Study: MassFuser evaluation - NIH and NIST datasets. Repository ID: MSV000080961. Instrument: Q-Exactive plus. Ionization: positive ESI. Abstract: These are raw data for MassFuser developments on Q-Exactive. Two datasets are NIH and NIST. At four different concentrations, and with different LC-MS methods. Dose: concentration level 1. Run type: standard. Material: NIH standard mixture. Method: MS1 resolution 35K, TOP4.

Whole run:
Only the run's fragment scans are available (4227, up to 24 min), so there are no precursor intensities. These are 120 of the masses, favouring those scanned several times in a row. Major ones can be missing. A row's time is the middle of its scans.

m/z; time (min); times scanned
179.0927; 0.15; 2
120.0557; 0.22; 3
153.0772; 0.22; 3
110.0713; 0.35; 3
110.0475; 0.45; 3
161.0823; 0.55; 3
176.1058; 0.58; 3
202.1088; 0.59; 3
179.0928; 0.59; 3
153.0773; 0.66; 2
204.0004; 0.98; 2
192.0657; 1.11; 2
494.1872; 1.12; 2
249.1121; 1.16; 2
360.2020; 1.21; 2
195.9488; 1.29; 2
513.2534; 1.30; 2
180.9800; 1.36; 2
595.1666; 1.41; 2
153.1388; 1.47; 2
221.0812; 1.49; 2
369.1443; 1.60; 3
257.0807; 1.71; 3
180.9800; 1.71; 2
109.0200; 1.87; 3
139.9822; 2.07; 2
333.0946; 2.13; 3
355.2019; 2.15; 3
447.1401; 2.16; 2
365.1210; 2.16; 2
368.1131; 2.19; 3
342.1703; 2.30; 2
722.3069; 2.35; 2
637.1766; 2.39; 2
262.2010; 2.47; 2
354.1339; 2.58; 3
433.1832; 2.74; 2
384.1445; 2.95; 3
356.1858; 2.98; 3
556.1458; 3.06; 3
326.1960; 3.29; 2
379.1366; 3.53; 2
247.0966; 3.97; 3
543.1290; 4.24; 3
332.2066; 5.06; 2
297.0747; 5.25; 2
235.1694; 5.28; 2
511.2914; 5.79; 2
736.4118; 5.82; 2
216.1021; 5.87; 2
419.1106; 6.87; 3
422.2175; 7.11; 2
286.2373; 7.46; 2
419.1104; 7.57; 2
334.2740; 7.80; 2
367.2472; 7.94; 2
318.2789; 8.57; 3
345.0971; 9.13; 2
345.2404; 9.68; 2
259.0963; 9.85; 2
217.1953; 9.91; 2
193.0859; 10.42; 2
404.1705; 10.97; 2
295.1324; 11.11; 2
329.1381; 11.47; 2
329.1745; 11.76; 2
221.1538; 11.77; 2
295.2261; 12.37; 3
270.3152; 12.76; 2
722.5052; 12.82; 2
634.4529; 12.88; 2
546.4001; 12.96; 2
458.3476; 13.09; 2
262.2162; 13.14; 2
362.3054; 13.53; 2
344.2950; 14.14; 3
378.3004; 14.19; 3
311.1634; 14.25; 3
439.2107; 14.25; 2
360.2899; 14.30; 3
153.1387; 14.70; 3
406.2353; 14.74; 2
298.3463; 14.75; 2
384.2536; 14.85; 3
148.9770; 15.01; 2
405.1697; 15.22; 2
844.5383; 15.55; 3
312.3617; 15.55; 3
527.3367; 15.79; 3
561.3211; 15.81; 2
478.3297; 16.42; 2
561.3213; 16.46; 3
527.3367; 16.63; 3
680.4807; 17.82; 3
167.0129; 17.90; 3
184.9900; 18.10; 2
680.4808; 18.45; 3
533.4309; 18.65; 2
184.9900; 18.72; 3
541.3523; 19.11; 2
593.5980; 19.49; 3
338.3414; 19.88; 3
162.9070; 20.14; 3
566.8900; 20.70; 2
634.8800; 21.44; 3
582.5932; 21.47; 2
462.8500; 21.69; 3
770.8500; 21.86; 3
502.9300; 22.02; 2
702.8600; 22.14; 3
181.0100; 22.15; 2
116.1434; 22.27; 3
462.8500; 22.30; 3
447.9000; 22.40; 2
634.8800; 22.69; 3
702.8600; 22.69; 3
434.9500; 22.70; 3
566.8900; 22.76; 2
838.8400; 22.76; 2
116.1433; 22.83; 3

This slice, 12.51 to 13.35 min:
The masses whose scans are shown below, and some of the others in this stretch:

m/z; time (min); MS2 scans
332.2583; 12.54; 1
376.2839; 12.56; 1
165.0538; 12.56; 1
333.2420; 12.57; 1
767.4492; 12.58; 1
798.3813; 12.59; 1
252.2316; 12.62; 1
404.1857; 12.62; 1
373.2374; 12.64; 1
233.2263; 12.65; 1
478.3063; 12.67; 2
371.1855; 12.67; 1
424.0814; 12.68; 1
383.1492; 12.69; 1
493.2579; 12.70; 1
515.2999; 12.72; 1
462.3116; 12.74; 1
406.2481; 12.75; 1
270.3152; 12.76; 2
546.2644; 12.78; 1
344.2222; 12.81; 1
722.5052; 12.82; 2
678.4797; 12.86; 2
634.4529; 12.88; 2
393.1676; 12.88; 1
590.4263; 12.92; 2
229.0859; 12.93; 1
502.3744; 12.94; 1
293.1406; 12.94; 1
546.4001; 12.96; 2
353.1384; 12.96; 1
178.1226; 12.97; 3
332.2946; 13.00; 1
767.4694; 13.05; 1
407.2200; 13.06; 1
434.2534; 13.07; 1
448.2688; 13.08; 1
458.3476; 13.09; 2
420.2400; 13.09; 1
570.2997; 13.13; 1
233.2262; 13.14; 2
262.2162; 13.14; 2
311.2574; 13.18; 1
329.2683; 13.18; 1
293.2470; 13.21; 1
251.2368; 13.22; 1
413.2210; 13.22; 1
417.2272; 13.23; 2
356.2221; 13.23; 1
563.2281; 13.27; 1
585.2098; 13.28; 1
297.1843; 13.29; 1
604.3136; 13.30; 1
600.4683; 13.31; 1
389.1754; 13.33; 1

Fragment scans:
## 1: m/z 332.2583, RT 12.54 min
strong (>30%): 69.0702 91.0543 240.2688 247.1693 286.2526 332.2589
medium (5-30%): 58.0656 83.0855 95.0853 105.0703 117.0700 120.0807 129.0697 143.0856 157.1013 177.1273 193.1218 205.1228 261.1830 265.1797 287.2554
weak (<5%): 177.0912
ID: The ion is C21H34NO2+. (p = 0.98).
Annotated peaks: 58.0656 C3H8N+ | 69.0702 C5H9+ | 83.0855 C6H11+ | 91.0543 C7H7+ | 95.0853 C7H11+ | 105.0703 C8H9+ | 117.0700 C9H9+ | 120.0807 C8H10N+ | 129.0697 C10H9+ | 143.0856 C11H11+ (loss of C10H23NO2) | 157.1013 C12H13+ (loss of C9H21NO2) | 177.1273 C12H17O+ (loss of C9H17NO) | 193.1218 C12H17O2+ (loss of C9H17N) | 205.1228 C13H17O2+ (loss of C8H17N) | 247.1693 C16H23O2+ (loss of C5H11N) | 286.2526 C20H32N+ (loss of CH2O2) | 332.2589 C21H34NO2+ (precursor)

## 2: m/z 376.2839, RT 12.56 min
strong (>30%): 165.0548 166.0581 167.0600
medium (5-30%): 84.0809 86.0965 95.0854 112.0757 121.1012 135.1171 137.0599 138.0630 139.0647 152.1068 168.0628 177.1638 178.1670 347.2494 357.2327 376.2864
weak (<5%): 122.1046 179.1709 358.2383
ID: Low-mass fragments fit 135.1171 C10H15+, 121.1012 C9H13+, 112.0757 C6H10NO+, 95.0854 C7H11+, 86.0965 C5H12N+, 84.0809 C5H10N+. Often a marker: 86.0965 (leucine or isoleucine immonium); isomers are possible. No confident formula. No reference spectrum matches.

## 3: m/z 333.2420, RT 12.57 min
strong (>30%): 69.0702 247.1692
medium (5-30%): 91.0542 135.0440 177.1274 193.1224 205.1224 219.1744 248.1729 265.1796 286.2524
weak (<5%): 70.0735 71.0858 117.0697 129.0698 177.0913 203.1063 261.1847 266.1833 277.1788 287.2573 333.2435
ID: Ion C21H33O3+, likely [M+H]+ of C21H32O3; structure open. (p = 0.76).
Annotated peaks: 69.0702 C5H9+ | 91.0542 C7H7+ | 135.0440 C8H7O2+ (loss of C13H26O) | 177.0913 C11H13O2+ (loss of C10H20O) | 177.1274 C12H17O+ (loss of C9H16O2) | 193.1224 C12H17O2+ (loss of C9H16O) | 205.1224 C13H17O2+ (loss of C8H16O) | 219.1744 C15H23O+ (loss of C6H10O2) | 247.1692 C16H23O2+ (loss of C5H10O) | 261.1847 C17H25O2+ (loss of C4H8O) | 265.1796 C16H25O3+ (loss of C5H8) | 333.2435 C21H33O3+ (precursor)

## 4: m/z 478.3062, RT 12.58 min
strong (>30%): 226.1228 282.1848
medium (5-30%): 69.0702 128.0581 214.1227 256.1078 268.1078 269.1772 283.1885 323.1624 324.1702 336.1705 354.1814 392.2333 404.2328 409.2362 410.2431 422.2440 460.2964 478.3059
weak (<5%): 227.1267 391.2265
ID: Ion C29H40N3O3+, likely [M+H]+ of C29H39N3O3; structure open. (p = 0.98).
Annotated peaks: 69.0702 C5H9+ | 214.1227 C14H16NO+ | 226.1228 C15H16NO+ | 256.1078 C14H14N3O2+ | 268.1078 C15H14N3O2+ | 282.1848 C19H24NO+ (loss of C10H16N2O2) | 324.1702 C19H22N3O2+ (loss of C10H18O) | 336.1705 C20H22N3O2+ (loss of C9H18O) | 354.1814 C20H24N3O3+ (loss of C9H16) | 392.2333 C24H30N3O2+ (loss of C5H10O) | 404.2328 C25H30N3O2+ (loss of C4H10O) | 409.2362 C24H31N3O3+• | 410.2431 C24H32N3O3+ (loss of C5H8) | 422.2440 C25H32N3O3+ (loss of C4H8) | 460.2964 C29H38N3O2+ (loss of H2O) | 478.3059 C29H40N3O3+ (precursor)

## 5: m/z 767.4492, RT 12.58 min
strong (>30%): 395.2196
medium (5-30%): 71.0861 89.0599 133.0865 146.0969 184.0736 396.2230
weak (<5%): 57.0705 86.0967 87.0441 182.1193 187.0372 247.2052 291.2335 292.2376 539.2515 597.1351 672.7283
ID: Tentative composition C46H64NaO8+. (p = 0.56).
Annotated peaks: 71.0861 C5H11+ | 395.2196 C23H32NaO4+

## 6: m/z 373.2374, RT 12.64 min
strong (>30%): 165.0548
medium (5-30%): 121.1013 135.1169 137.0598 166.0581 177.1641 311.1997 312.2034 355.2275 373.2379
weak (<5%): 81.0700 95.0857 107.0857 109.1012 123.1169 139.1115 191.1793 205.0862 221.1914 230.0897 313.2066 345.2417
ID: Putatively LL-Z1272.Episilon (C23H32O4, [M+H]+): CC(=CCc1c(O)cc(C)c(C=O)c1O)CCC1(C)C(C)CCC(=O)C1C. Class: Organooxygen compounds.
Annotated peaks: 81.0700 C6H9+ | 95.0857 C7H11+ | 107.0857 C8H11+ | 109.1012 C8H13+ | 121.1013 C9H13+ | 123.1169 C9H15+ | 135.1169 C10H15+ | 137.0598 C8H9O2+ | 139.1115 C9H15O+ | 165.0548 C9H9O3+ | 177.1641 C13H21+ (loss of C10H12O4) | 191.1793 C14H23+ (loss of C9H10O4) | 205.0862 C12H13O3+ (loss of C11H20O) | 345.2417 C22H33O3+ (loss of CO) | 355.2275 C23H31O3+ (loss of H2O) | 373.2379 C23H33O4+ (precursor)

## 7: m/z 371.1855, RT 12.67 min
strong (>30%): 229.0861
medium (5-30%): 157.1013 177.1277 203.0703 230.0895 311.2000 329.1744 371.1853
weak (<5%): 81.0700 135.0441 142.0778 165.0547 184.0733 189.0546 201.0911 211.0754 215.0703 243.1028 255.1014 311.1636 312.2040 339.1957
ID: The ion is C22H27O5+. (p = 0.98).
Annotated peaks: 157.1013 C12H13+ | 177.1277 C12H17O+ (loss of C10H10O4) | 189.0546 C11H9O3+ (loss of C11H18O2) | 201.0911 C13H13O2+ (loss of C9H14O3) | 203.0703 C12H11O3+ (loss of C10H16O2) | 229.0861 C14H13O3+ (loss of C8H14O2) | 311.1636 C20H23O3+ (loss of C2H4O2) | 329.1744 C20H25O4+ (loss of C2H2O) | 371.1853 C22H27O5+ (precursor)

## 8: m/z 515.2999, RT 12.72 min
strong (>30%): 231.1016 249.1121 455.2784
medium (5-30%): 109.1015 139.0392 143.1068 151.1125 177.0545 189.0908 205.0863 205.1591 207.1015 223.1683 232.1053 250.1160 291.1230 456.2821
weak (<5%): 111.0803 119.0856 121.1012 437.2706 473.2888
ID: The ion is C30H43O7+. (p = 0.99).
Chance of each structure: Cochlioquinone A, CCC(C)C(OC(C)=O)C(C)C1=CC(=O)C2=C(OC3(C)CCC4OC(C(C)(C)O)CCC4(C)C3C2O)C1=O as [M+H-H2O]+ 23% | Stemphone C, CC=C(C)C(OC(C)=O)C(C)C1=CC(=O)C2=C(OC3(C)CCC4OC(C(C)(C)O)CCC4(C)C3C2)C1=O as [M+H]+ 8% | something else 69%
Annotated peaks: 109.1015 C8H13+ | 121.1012 C9H13+ | 139.0392 C7H7O3+ | 143.1068 C8H15O2+ | 151.1125 C10H15O+ | 177.0545 C10H9O3+ | 189.0908 C12H13O2+ | 205.0863 C12H13O3+ | 205.1591 C14H21O+ | 207.1015 C12H15O3+ | 231.1016 C14H15O3+ | 249.1121 C14H17O4+ | 291.1230 C16H19O5+ | 455.2784 C28H39O5+ (loss of C2H4O2)

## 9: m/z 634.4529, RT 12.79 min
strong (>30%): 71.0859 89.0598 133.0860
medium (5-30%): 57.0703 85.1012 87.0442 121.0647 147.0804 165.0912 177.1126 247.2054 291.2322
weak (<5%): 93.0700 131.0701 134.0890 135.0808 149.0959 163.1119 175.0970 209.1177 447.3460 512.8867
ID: [M+NH4]+ of Nonoxynol-9 (C33H60O10); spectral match. CCCCCCCCCc1ccc(OCCOCCOCCOCCOCCOCCOCCOCCOCCO)cc1. Compound class: Benzenoids > Phenol ethers.
Annotated peaks: 57.0703 C4H9+ | 71.0859 C5H11+ | 85.1012 C6H13+ | 87.0442 C4H7O2+ | 89.0598 C4H9O2+ | 93.0700 C7H9+ | 121.0647 C8H9O+ | 131.0701 C6H11O3+ | 133.0860 C6H13O3+ | 135.0808 C9H11O+ | 147.0804 C10H11O+ | 149.0959 C10H13O+ | 163.1119 C11H15O+ | 165.0912 C10H13O2+ | 175.0970 C8H15O4+ | 177.1126 C8H17O4+ | 209.1177 C12H17O3+ | 247.2054 C17H27O+ | 291.2322 C19H31O2+

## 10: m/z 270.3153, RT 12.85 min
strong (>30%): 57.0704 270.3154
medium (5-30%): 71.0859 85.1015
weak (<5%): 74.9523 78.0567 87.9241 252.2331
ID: The ion is C18H40N+. (p = 1.00). Likely class: Organonitrogen compounds.
Annotated peaks: 57.0704 C4H9+ | 71.0859 C5H11+ (loss of C13H29N) | 85.1015 C6H13+ (loss of C12H27N) | 270.3154 C18H40N+ (precursor)

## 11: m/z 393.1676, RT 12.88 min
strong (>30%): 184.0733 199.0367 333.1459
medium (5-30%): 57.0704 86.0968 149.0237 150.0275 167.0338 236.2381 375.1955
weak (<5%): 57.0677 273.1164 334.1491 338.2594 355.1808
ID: Precursor loses C2H4O2 to 333.1459. Low-mass fragments fit 86.0968 C5H12N+, 57.0704 C4H9+. No confident formula. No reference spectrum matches.

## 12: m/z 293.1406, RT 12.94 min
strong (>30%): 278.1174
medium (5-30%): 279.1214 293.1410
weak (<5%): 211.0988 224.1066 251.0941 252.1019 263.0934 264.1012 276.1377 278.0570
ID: Tentative formulas, best first: C16H22ClN2O+ 0.11; C17H17N4O+ 0.08. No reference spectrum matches.

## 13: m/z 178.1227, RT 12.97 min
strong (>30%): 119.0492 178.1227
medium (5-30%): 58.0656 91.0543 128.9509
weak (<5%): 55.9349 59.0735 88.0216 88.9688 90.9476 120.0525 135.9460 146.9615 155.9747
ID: The ion is C11H16NO+. (p = 1.00).
Chance of each structure for C11H16NO [M]+: (3-formylphenyl)methyl-trimethylazanium, C[N+](C)(C)Cc1cccc(C=O)c1 34% | (2-formylphenyl)methyl-trimethylazanium, C[N+](C)(C)Cc1ccccc1C=O 27% | trimethyl(phenacyl)azanium, C[N+](C)(C)CC(=O)c1ccccc1 16% | (4-formylphenyl)methyl-trimethylazanium, C[N+](C)(C)Cc1ccc(C=O)cc1 4% | something else 19%
Annotated peaks: 58.0656 C3H8N+ (loss of C8H8O) | 91.0543 C7H7+ (loss of C4H9NO) | 119.0492 C8H7O+ (loss of C3H9N) | 178.1227 C11H16NO+ (precursor)

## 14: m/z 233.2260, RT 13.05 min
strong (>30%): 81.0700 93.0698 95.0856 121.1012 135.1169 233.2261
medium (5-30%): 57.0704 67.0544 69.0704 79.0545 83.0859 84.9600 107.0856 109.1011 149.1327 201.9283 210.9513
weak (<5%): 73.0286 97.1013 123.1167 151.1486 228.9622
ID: The ion is C17H29+. (p = 1.00).
Chance of each structure for C17H30O [M+H-H2O]+: heptadeca-7,9,12-trien-6-ol, CCCCC=CCC=CC=CC(O)CCCCC 10% | C=CCCCCCC(O)C=CC=CCCCCC (in silico) 4% | something else 86%
Annotated peaks: 57.0704 C4H9+ (loss of C13H20) | 67.0544 C5H7+ (loss of C12H22) | 69.0704 C5H9+ (loss of C12H20) | 79.0545 C6H7+ (loss of C11H22) | 81.0700 C6H9+ (loss of C11H20) | 83.0859 C6H11+ (loss of C11H18) | 93.0698 C7H9+ (loss of C10H20) | 95.0856 C7H11+ (loss of C10H18) | 97.1013 C7H13+ (loss of C10H16) | 107.0856 C8H11+ (loss of C9H18) | 109.1011 C8H13+ (loss of C9H16) | 121.1012 C9H13+ (loss of C8H16) | 123.1167 C9H15+ (loss of C8H14) | 135.1169 C10H15+ (loss of C7H14) | 149.1327 C11H17+ (loss of C6H12) | 151.1486 C11H19+ (loss of C6H10) | 233.2261 C17H29+ (precursor)

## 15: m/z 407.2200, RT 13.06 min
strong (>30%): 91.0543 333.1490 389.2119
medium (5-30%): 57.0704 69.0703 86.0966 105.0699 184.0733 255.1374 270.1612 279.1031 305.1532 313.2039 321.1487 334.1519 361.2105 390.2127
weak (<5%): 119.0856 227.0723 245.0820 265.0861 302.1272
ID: Tentative formulas, best first: C26H31O4+ 0.86. Assuming C26H31O4+: fragments: 389.2119 C26H29O3+, 333.1490 C22H21O3+, 321.1487 C21H21O3+, 305.1532 C21H21O2+, 255.1374 C17H19O2+, 105.0699 C8H9+, 91.0543 C7H7+, 69.0703 C5H9+, 57.0704 C4H9+. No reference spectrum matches.

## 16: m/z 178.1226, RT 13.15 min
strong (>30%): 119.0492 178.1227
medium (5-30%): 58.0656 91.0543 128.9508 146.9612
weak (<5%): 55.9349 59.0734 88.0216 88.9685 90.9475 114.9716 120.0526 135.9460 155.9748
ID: The ion is C11H16NO+. (p = 1.00).
Chance of each structure for C11H16NO [M]+: (3-formylphenyl)methyl-trimethylazanium, C[N+](C)(C)Cc1cccc(C=O)c1 34% | (2-formylphenyl)methyl-trimethylazanium, C[N+](C)(C)Cc1ccccc1C=O 27% | trimethyl(phenacyl)azanium, C[N+](C)(C)CC(=O)c1ccccc1 16% | (4-formylphenyl)methyl-trimethylazanium, C[N+](C)(C)Cc1ccc(C=O)cc1 4% | something else 19%
Annotated peaks: 58.0656 C3H8N+ (loss of C8H8O) | 91.0543 C7H7+ (loss of C4H9NO) | 119.0492 C8H7O+ (loss of C3H9N) | 178.1227 C11H16NO+ (precursor)

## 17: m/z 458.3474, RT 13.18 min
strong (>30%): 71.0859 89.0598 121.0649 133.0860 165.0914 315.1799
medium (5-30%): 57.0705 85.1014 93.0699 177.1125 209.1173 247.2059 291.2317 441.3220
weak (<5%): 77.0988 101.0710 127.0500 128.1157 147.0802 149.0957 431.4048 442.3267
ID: The ion is C25H48NO6+. (p = 1.00). Likely class: Benzene and substituted derivatives.
Annotated peaks: 57.0705 C4H9+ | 71.0859 C5H11+ | 85.1014 C6H13+ | 93.0699 C7H9+ | 121.0649 C8H9O+ | 165.0914 C10H13O2+ | 209.1173 C12H17O3+ | 247.2059 C17H27O+ | 315.1799 C16H27O6+ (loss of C9H21N) | 441.3220 C25H45O6+ (loss of NH3)

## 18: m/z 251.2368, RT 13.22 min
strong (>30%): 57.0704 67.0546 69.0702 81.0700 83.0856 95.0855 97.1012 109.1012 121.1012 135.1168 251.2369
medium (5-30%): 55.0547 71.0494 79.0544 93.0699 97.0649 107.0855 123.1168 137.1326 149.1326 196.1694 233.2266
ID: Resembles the [M+H-H2O]+ spectrum of FA 18:1 (m/z 265.2526); the precursor differs by -CH2. 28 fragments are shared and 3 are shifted. Ion formula C17H31O+.
Annotated peaks: 55.0547 C4H7+ (loss of C13H24O) | 57.0704 C4H9+ (loss of C13H22O) | 67.0546 C5H7+ (loss of C12H24O) | 69.0702 C5H9+ (loss of C12H22O) | 71.0494 C4H7O+ (loss of C13H24) | 79.0544 C6H7+ (loss of C11H24O) | 81.0700 C6H9+ (loss of C11H22O) | 83.0856 C6H11+ (loss of C11H20O) | 93.0699 C7H9+ (loss of C10H22O) | 95.0855 C7H11+ (loss of C10H20O) | 97.0649 C6H9O+ (loss of C11H22) | 97.1012 C7H13+ (loss of C10H18O) | 107.0855 C8H11+ (loss of C9H20O) | 109.1012 C8H13+ (loss of C9H18O) | 121.1012 C9H13+ (loss of C8H18O) | 123.1168 C9H15+ (loss of C8H16O) | 135.1168 C10H15+ (loss of C7H16O) | 137.1326 C10H17+ (loss of C7H14O) | 149.1326 C11H17+ (loss of C6H14O) | 233.2266 C17H29+ (loss of H2O) | 251.2369 C17H31O+ (precursor)

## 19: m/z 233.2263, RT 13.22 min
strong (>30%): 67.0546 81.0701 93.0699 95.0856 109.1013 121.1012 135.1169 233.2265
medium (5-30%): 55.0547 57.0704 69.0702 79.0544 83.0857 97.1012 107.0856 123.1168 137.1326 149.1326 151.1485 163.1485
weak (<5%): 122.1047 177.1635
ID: The ion is C17H29+. (p = 1.00).
Annotated peaks: 55.0547 C4H7+ (loss of C13H22) | 57.0704 C4H9+ (loss of C13H20) | 67.0546 C5H7+ (loss of C12H22) | 69.0702 C5H9+ (loss of C12H20) | 79.0544 C6H7+ (loss of C11H22) | 81.0701 C6H9+ (loss of C11H20) | 83.0857 C6H11+ (loss of C11H18) | 93.0699 C7H9+ (loss of C10H20) | 95.0856 C7H11+ (loss of C10H18) | 97.1012 C7H13+ (loss of C10H16) | 107.0856 C8H11+ (loss of C9H18) | 109.1013 C8H13+ (loss of C9H16) | 121.1012 C9H13+ (loss of C8H16) | 123.1168 C9H15+ (loss of C8H14) | 135.1169 C10H15+ (loss of C7H14) | 137.1326 C10H17+ (loss of C7H12) | 149.1326 C11H17+ (loss of C6H12) | 151.1485 C11H19+ (loss of C6H10) | 163.1485 C12H19+ (loss of C5H10) | 177.1635 C13H21+ (loss of C4H8) | 233.2265 C17H29+ (precursor)

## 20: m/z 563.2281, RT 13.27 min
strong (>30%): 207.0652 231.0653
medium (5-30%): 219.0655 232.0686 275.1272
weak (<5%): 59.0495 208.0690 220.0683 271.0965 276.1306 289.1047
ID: No confident formula. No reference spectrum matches.

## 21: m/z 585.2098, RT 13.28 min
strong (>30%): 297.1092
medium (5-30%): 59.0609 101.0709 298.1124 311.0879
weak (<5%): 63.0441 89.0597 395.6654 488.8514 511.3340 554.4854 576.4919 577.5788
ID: Low-mass fragments fit 101.0709 C4H9N2O+, 59.0609 C2H7N2+. No confident formula. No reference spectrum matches.

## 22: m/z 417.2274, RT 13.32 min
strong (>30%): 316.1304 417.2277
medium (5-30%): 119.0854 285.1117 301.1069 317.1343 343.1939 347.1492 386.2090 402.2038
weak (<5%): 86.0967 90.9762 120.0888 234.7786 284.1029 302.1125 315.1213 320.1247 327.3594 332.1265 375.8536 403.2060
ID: Level 3: C24H32O6 | [M+H]+ | schisandrin A or isomer | COc1cc2c(c(OC)c1OC)-c1c(cc(OC)c(OC)c1OC)CC(C)C(C)C2. Class: Phenylpropanoids and polyketides > Tannins.
Annotated peaks: 285.1117 C17H17O4+ (loss of C7H16O2) | 301.1069 C17H17O5+ (loss of C7H16O) | 316.1304 C18H20O5+• | 347.1492 C19H23O6+ (loss of C5H10) | 402.2038 C23H30O6+• | 417.2277 C24H33O6+ (precursor)

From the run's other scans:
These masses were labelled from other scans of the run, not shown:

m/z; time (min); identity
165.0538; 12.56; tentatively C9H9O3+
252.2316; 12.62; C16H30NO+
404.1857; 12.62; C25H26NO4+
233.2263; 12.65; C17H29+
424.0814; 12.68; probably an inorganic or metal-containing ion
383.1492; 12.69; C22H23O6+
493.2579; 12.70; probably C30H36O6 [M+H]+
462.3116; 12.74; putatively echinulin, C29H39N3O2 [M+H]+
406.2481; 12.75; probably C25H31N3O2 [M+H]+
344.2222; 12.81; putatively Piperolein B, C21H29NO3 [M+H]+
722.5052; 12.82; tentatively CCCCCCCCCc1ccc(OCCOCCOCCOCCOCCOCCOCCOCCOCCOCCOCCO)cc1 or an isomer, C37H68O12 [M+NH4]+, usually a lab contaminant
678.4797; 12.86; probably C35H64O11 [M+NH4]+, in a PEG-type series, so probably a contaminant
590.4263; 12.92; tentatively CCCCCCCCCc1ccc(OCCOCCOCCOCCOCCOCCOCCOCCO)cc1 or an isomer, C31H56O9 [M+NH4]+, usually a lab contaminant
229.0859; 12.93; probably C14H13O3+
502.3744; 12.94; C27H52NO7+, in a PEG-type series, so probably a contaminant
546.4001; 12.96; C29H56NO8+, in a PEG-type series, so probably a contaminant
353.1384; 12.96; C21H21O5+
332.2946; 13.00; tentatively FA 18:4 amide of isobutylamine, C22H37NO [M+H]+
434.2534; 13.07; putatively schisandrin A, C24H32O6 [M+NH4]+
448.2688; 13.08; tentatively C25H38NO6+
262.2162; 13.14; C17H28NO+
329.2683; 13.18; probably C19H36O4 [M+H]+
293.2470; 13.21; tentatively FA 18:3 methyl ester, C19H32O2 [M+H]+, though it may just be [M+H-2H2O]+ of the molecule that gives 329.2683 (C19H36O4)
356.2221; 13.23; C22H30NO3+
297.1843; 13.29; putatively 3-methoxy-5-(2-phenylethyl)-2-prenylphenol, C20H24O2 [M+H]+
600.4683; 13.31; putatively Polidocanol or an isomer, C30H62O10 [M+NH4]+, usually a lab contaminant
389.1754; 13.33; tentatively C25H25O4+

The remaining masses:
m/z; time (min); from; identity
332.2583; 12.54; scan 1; C21H34NO2+
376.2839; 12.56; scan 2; unlabelled
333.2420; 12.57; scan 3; probably C21H32O3 [M+H]+
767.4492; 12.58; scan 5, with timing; probably [2M+Na]+ of the molecule that gives 373.2374 (putatively LL-Z1272.Episilon)
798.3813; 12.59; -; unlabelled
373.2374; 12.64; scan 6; putatively LL-Z1272.Episilon, C23H32O4 [M+H]+
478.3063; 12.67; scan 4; probably C29H39N3O3 [M+H]+
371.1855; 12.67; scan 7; C22H27O5+
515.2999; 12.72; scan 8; C30H43O7+
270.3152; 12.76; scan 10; C18H40N+
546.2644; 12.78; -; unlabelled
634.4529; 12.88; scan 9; putatively Nonoxynol-9, C33H60O10 [M+NH4]+, usually a lab contaminant
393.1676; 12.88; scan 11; unlabelled
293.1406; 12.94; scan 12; unlabelled
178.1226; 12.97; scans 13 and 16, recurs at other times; C11H16NO+ (perhaps background, or a peak's tail)
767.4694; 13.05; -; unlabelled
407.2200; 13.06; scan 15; unlabelled
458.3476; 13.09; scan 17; C25H48NO6+, in a PEG-type series, so probably a contaminant
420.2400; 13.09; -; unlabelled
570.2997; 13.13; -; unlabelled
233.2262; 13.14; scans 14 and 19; C17H29+
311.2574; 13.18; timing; probably [M+H-H2O]+ of the molecule that gives 329.2683 (C19H36O4)
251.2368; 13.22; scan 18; C17H31O+
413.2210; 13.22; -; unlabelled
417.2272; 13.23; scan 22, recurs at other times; tentatively schisandrin A or an isomer, C24H32O6 [M+H]+ (perhaps background, or a peak's tail)
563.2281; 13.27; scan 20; unlabelled
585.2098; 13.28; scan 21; unlabelled
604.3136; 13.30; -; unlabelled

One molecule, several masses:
- At 12.64 min, 2 masses probably come from one molecule, putatively LL-Z1272.Episilon (C23H32O4): 373.2374 [M+H]+ and 767.4492 [2M+Na]+.
- At 13.18 min, 2 masses probably come from one molecule, C19H36O4: 329.2683 [M+H]+ and 311.2574 [M+H-H2O]+.